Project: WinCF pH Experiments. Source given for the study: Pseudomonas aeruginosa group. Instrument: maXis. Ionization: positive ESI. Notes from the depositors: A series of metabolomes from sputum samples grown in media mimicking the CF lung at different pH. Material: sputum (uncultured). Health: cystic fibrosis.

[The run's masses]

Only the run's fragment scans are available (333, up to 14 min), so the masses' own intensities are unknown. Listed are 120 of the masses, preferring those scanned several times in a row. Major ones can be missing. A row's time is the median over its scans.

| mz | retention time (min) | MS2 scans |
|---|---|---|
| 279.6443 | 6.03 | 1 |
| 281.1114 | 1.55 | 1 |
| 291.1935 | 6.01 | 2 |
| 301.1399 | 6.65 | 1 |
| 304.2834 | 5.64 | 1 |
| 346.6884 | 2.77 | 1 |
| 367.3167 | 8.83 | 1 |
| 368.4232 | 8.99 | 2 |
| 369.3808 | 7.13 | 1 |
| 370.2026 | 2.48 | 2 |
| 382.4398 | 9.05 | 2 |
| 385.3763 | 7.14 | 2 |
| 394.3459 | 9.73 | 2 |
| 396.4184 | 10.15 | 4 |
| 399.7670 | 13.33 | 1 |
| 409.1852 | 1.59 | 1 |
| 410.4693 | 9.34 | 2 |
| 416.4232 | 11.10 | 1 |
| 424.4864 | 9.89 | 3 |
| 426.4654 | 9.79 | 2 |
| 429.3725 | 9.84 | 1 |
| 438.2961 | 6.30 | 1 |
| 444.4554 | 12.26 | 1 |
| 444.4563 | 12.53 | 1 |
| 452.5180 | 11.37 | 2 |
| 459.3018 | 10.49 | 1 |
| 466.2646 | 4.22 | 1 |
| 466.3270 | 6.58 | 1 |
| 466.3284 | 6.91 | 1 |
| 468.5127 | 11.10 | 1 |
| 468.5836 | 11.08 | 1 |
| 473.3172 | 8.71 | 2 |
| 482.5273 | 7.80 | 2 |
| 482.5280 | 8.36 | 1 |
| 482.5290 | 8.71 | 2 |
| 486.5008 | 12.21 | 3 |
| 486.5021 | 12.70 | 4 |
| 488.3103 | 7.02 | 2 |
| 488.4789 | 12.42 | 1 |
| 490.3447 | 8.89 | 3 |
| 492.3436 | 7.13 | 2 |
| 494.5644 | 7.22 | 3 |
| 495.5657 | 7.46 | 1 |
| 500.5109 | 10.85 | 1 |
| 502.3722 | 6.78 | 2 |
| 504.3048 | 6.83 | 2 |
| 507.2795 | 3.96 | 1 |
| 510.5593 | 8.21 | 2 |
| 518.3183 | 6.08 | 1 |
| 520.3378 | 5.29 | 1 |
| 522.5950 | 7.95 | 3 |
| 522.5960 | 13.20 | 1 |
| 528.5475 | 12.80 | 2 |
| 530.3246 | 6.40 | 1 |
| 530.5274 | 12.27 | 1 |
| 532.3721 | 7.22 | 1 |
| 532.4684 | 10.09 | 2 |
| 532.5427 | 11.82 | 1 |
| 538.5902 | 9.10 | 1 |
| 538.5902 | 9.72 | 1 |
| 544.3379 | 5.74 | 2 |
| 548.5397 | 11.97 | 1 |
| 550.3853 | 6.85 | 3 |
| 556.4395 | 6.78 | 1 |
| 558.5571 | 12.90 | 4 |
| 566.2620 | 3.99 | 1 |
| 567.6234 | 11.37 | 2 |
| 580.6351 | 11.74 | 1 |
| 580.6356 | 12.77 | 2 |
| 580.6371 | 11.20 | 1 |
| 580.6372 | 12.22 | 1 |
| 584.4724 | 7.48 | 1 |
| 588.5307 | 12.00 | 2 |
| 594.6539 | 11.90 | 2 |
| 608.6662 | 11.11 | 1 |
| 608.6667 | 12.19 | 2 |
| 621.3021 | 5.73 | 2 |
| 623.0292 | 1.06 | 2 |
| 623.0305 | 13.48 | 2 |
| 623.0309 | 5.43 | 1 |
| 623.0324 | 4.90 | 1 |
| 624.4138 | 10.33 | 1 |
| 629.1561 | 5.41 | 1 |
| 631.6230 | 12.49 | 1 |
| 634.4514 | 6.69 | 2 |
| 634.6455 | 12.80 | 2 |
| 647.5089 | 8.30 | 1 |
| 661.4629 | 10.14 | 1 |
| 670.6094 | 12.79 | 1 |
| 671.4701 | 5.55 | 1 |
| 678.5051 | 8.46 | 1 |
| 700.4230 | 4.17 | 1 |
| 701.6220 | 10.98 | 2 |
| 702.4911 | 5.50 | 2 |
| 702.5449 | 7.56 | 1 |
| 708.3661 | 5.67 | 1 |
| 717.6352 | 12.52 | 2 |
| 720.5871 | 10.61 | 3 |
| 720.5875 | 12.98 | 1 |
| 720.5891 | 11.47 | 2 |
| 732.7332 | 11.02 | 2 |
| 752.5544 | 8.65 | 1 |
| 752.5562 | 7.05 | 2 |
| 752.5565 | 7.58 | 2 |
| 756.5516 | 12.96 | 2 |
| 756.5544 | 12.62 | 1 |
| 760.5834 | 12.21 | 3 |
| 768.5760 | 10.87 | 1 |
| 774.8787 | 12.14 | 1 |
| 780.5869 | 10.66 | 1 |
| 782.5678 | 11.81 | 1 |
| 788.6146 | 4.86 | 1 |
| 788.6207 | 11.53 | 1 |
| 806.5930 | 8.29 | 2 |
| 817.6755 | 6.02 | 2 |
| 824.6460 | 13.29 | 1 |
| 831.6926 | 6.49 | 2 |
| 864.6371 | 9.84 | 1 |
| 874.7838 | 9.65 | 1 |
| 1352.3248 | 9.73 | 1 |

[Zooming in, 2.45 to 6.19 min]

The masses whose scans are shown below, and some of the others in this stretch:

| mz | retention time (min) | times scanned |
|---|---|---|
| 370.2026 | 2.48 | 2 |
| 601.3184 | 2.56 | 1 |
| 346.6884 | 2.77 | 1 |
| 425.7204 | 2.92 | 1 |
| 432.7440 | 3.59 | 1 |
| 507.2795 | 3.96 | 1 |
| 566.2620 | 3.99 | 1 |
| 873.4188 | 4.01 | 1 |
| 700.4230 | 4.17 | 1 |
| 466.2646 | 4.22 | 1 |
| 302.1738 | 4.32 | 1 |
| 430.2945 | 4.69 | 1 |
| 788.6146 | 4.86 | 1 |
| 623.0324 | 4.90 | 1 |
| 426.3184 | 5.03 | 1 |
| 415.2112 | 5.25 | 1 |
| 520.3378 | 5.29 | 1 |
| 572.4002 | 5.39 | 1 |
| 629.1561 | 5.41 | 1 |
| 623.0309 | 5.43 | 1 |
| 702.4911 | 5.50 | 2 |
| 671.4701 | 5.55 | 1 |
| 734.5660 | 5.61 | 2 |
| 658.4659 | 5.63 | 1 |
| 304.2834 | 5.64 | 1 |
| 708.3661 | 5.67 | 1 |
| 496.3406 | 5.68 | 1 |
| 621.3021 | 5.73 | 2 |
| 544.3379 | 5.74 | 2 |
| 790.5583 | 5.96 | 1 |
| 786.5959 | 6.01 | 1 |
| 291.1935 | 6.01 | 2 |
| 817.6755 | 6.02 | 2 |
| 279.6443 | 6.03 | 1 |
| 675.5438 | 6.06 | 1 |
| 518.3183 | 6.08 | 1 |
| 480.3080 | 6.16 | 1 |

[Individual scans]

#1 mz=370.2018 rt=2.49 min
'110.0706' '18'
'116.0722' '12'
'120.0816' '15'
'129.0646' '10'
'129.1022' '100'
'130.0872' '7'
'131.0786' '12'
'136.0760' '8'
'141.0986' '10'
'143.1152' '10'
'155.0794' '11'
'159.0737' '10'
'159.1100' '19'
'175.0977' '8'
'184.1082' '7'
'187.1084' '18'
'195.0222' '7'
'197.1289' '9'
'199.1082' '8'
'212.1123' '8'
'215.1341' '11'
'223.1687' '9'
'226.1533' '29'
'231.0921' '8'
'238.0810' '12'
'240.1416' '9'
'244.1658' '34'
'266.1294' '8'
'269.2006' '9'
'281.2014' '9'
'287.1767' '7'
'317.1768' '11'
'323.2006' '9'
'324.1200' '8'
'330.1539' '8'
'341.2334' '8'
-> Small ions: 136.0760 C8H10NO+, 130.0872 C6H12NO2+, 120.0816 C8H10N+, 110.0706 C5H8N3+.

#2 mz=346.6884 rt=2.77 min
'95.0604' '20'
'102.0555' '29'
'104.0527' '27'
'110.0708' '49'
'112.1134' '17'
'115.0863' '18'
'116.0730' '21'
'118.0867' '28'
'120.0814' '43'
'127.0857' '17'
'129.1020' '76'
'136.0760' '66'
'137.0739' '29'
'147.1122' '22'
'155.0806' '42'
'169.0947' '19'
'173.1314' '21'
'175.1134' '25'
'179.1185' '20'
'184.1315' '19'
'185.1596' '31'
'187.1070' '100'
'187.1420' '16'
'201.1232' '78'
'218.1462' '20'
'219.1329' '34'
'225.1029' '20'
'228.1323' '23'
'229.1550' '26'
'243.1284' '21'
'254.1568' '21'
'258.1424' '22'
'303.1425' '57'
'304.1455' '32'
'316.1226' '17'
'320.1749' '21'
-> Small ions: 136.0760 C8H10NO+, 120.0814 C8H10N+, 118.0867 C5H12NO2+, 115.0863 C5H11N2O+, 110.0708 C5H8N3+, 102.0555 C4H8NO2+, 95.0604 C5H7N2+.

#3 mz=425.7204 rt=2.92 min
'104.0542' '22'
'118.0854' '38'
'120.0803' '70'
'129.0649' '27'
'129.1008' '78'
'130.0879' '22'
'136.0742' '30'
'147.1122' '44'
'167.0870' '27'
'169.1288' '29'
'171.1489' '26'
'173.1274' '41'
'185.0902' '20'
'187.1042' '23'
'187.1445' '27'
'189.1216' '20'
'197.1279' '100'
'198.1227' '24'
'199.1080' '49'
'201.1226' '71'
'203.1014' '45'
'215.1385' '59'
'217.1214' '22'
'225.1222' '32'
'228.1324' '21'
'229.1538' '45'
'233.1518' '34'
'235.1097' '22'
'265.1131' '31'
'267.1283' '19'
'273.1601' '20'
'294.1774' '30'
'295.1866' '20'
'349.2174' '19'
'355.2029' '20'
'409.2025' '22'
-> Small ions: 147.1122 C6H15N2O2+, 120.0803 C8H10N+, 118.0854 C5H12NO2+.

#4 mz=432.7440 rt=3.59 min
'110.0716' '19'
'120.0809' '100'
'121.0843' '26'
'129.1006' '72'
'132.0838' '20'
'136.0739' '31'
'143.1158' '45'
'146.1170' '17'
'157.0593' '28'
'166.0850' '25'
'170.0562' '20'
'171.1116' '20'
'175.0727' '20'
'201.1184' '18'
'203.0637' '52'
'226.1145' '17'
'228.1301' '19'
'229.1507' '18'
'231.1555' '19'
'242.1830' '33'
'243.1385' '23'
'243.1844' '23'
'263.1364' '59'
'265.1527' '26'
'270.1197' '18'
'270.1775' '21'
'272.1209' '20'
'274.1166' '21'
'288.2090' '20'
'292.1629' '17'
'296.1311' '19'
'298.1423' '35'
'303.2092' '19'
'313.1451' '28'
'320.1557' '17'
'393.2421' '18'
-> Small ions: 120.0809 C8H10N+.

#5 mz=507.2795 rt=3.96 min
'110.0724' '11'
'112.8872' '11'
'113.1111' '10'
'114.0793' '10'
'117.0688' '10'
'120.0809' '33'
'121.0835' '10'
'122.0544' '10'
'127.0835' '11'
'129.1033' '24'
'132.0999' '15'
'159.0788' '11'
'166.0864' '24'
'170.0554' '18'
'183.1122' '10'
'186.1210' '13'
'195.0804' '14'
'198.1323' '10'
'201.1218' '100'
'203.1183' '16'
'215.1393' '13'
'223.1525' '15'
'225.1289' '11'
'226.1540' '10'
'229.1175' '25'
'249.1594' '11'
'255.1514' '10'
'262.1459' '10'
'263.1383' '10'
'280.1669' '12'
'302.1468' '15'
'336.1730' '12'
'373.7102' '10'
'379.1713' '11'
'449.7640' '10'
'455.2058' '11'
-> Small ions: 170.0554 C6H8N3O3+, 120.0809 C8H10N+.

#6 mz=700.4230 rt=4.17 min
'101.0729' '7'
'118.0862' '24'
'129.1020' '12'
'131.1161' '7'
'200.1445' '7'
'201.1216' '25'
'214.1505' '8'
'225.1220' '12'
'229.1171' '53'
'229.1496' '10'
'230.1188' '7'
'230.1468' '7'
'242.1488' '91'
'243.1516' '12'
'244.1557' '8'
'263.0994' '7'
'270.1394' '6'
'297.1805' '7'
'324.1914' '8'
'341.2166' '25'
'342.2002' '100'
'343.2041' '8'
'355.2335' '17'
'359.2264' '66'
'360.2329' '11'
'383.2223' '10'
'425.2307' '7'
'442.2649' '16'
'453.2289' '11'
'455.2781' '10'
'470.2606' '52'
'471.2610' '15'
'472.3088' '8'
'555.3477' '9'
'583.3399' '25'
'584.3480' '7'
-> The ion is C32H58N7O10+. Estimated probability 0.91.
Peak assignments: 555.3477: C26H47N6O7+; 470.2606: C21H36N5O7+; 453.2289: C16H33N6O9+; 270.1394: C7H20N5O6+; 263.0994: C8H15N4O6+; 242.1488: C11H20N3O3+; 229.1171: C10H17N2O4+; 129.1020: C6H13N2O+; 118.0862: C5H12NO2+

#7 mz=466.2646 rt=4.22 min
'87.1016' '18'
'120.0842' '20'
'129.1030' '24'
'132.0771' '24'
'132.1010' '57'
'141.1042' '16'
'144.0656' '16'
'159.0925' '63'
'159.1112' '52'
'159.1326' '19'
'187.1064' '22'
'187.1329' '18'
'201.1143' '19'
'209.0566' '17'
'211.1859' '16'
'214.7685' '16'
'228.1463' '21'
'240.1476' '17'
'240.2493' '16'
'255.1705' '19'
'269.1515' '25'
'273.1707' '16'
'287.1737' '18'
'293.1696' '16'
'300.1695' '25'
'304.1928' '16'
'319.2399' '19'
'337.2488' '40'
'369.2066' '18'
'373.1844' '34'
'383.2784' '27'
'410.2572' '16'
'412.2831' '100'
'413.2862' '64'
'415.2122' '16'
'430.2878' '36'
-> Losses from the precursor: HCl to 430.2878. Small ions: 144.0656 C6H10NO3+, 129.1030 C6H13N2O+.

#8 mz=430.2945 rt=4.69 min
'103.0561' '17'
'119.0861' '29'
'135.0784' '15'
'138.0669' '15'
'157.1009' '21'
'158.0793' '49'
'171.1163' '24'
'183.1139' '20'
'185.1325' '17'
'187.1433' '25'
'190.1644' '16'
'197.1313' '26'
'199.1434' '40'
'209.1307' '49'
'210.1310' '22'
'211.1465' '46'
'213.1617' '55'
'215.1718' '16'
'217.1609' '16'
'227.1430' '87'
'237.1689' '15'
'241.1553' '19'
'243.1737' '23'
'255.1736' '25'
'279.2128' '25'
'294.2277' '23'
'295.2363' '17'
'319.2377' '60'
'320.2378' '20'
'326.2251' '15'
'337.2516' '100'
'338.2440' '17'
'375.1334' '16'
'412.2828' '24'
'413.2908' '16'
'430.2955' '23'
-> Likely glycocholic acid, CC(CCC(=O)NCC(=O)O)C1CCC2C3C(O)CC4CC(O)CCC4(C)C3CC(O)C12C (C26H43NO6, [M+H-2H2O]+).

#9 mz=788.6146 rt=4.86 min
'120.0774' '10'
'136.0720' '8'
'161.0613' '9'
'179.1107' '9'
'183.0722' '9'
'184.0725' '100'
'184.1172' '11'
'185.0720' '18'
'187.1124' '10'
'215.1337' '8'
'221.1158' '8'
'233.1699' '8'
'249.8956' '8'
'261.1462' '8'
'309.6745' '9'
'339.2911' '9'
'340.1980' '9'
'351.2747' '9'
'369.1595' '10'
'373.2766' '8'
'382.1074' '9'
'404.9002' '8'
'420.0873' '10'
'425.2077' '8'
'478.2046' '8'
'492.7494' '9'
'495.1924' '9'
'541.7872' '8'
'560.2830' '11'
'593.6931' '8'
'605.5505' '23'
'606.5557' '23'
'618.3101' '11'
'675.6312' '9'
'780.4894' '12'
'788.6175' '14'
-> Lipid: PC 36:1 (C44H86NO8P, [M+H]+). Only the total of carbons and double bonds is known.
Peak assignments: 788.6175: C44H87NO8P+ precursor; 606.5557: C35H77NO4P+; 605.5505: C39H73O4+; 425.2077: C22H34O6P+; 221.1158: C13H17O3+; 187.1124: C13H15O+

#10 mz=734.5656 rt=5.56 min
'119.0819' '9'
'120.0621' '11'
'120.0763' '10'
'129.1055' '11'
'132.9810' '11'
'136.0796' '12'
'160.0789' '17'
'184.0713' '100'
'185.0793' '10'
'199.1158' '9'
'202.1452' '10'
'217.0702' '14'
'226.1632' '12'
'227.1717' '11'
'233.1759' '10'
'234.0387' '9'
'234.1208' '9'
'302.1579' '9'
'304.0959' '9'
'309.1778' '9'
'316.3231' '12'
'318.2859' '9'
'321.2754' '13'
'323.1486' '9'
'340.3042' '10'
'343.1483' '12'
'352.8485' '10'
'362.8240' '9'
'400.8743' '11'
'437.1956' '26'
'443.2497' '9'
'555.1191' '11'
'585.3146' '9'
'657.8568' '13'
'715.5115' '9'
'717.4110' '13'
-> Tentative composition C40H81NO8P+. Some main peaks are unassigned, so the spectrum may be mixed.

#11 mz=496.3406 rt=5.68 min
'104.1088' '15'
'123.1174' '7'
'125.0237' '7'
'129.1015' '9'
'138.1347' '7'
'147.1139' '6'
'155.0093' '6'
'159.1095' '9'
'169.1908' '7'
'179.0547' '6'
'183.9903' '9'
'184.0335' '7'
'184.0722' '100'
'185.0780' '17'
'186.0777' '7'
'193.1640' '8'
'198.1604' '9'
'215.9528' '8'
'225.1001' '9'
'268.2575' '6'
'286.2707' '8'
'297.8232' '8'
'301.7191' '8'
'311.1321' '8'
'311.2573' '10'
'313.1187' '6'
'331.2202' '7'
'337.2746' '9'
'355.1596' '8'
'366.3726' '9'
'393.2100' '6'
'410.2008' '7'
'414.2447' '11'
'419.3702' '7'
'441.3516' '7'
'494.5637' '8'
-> The ion is C24H51NO7P+. Estimated probability 0.98.
Peak assignments: 337.2746: C21H37O3+; 311.2573: C19H35O3+; 155.0093: C3H8O5P+; 125.0237: C6H5O3+; 123.1174: C9H15+

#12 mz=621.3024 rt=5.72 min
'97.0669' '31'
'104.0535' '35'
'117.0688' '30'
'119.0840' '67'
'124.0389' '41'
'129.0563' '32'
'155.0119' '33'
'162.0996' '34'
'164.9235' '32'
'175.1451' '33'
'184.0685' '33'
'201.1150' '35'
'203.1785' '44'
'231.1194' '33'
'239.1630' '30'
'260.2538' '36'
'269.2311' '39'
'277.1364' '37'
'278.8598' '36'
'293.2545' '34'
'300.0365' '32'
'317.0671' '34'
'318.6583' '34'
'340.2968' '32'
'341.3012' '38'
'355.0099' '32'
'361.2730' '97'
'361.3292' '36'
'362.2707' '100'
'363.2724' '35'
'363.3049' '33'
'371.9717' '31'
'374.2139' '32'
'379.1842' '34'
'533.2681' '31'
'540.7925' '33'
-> Tentative composition C29H50O12P+. Another ion of the same compound would help confirm this. Some main peaks are unassigned, so the spectrum may be mixed.

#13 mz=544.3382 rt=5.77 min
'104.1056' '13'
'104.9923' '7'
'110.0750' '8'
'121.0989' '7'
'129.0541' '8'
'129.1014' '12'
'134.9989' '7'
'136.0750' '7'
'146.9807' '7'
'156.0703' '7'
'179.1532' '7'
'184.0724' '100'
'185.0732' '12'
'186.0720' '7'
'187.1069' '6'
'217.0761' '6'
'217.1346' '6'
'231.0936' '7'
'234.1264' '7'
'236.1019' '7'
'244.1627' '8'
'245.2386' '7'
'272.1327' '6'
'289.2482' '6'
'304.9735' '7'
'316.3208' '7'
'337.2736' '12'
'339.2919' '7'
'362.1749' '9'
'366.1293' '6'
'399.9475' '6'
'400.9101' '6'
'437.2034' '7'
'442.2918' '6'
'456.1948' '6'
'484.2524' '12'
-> Tentative composition C28H51NO7P+. Estimated probability 0.81. Class: Glycerophospholipids.
Peak assignments: 337.2736: C21H37O3+; 316.3208: C19H42NO2+; 136.0750: C8H10NO+; 129.0541: C6H9O3+

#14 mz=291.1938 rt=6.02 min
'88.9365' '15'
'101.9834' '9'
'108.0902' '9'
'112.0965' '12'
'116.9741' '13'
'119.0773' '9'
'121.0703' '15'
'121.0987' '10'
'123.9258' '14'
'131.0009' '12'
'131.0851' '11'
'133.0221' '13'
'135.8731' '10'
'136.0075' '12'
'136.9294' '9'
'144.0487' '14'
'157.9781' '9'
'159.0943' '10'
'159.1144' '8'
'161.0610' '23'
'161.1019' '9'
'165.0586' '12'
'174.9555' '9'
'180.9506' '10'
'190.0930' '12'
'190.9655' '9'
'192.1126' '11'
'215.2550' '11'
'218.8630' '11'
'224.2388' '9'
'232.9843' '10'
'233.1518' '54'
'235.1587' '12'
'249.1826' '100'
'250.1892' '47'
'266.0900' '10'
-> The ion is C18H27O3+. A better scan would help confirm this. Some main peaks are unassigned, so the spectrum may be mixed.

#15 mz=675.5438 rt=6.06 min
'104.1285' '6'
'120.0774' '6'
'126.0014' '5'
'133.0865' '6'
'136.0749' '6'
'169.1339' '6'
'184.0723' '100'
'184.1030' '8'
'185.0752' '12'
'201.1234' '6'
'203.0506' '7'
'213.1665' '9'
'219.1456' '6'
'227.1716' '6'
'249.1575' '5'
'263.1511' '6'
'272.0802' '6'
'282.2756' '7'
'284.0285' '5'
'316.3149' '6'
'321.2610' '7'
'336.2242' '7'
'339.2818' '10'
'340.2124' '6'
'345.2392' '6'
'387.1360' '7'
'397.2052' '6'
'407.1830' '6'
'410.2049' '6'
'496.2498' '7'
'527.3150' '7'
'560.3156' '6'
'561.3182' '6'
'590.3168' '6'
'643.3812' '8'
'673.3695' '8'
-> [M+H]+ of SM 32:1;O2, C37H75N2O6P (rule-based lipid annotation).
Peak assignments: 263.1511: C11H24N2O3P+; 201.1234: C9H17N2O3+; 169.1339: C9H17N2O+; 136.0749: C8H10NO+

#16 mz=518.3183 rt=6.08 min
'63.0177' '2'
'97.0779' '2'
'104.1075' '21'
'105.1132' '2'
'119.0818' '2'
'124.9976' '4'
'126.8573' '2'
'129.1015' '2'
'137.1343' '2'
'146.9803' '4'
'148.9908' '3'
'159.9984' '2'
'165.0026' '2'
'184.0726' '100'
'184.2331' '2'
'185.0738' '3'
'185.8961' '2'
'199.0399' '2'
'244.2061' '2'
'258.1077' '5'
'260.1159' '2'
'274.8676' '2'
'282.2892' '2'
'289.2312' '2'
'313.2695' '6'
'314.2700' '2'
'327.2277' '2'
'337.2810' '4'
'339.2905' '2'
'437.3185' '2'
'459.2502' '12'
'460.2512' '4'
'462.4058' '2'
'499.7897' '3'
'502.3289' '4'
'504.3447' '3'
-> The ion is C24H50NNaO7P+. Estimated probability 1.00. Class: Glycerophospholipids.
Peak assignments: 459.2502: C21H41NaO7P+; 104.1075: C5H14NO+

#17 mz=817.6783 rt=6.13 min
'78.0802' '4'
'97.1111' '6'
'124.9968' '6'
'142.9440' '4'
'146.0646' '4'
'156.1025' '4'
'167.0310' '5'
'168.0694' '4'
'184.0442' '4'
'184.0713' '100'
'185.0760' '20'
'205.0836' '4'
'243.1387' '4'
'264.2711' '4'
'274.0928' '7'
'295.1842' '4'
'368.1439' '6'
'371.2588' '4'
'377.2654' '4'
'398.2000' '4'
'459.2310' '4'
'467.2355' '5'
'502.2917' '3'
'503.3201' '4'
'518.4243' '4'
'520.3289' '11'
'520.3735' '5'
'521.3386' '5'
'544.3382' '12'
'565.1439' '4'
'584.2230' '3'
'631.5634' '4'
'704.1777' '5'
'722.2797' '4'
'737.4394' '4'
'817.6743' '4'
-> Tentative composition C46H94N2O7P+. A better scan would help confirm this.

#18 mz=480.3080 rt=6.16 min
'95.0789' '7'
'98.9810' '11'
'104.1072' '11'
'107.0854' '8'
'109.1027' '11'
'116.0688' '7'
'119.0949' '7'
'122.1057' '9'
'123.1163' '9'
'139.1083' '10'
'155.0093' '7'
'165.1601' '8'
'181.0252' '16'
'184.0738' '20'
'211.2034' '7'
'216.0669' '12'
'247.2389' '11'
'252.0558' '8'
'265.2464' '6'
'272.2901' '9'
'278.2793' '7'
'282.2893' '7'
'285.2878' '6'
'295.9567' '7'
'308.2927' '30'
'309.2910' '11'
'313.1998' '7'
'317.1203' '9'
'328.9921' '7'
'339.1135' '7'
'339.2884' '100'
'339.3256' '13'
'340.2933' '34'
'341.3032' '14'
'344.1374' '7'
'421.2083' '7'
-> The ion is C23H47NO7P+. Estimated probability 0.99.
Peak assignments: 341.3032: C21H41O3+; 339.3256: C22H43O2+; 339.2884: C21H39O3+; 308.2927: C20H38NO+; 181.0252: C5H10O5P+; 155.0093: C3H8O5P+; 123.1163: C9H15+; 107.0854: C8H11+; 104.1072: C5H14NO+

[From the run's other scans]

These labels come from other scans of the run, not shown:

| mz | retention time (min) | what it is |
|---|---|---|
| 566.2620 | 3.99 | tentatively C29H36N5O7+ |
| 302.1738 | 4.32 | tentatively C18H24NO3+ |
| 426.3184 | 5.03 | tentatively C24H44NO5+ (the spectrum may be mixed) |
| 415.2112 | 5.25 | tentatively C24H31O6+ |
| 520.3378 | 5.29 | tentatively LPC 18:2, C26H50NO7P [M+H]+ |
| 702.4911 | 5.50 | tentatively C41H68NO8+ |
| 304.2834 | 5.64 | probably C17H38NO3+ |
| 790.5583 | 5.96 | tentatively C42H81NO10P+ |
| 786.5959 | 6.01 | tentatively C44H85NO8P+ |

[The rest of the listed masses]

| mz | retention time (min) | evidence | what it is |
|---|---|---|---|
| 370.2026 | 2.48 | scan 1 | not assigned |
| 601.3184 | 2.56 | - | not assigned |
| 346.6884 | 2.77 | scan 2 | not assigned |
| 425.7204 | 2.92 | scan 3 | not assigned |
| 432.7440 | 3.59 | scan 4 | not assigned |
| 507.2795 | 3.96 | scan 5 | not assigned |
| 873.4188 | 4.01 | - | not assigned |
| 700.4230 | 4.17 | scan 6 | C32H58N7O10+ |
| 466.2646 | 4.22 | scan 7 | not assigned |
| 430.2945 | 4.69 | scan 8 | likely glycocholic acid, C26H43NO6 [M+H-2H2O]+ |
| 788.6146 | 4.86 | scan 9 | PC 36:1, C44H86NO8P [M+H]+ |
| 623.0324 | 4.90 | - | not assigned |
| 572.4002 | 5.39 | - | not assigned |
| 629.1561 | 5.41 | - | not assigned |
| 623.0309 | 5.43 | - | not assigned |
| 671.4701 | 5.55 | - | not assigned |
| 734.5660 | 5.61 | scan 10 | tentatively C40H81NO8P+ (the spectrum may be mixed) |
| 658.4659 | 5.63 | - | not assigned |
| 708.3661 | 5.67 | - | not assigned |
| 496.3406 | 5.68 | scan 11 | C24H51NO7P+ |
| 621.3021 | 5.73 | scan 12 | tentatively C29H50O12P+ (the spectrum may be mixed) |
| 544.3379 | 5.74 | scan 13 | tentatively C28H51NO7P+ |
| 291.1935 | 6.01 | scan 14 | probably C18H27O3+ (the spectrum may be mixed) |
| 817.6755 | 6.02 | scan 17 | tentatively C46H94N2O7P+ |
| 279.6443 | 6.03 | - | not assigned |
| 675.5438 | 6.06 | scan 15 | SM 32:1;O2, C37H75N2O6P [M+H]+ |
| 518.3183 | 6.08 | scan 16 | C24H50NNaO7P+ |
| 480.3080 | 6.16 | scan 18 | C23H47NO7P+ |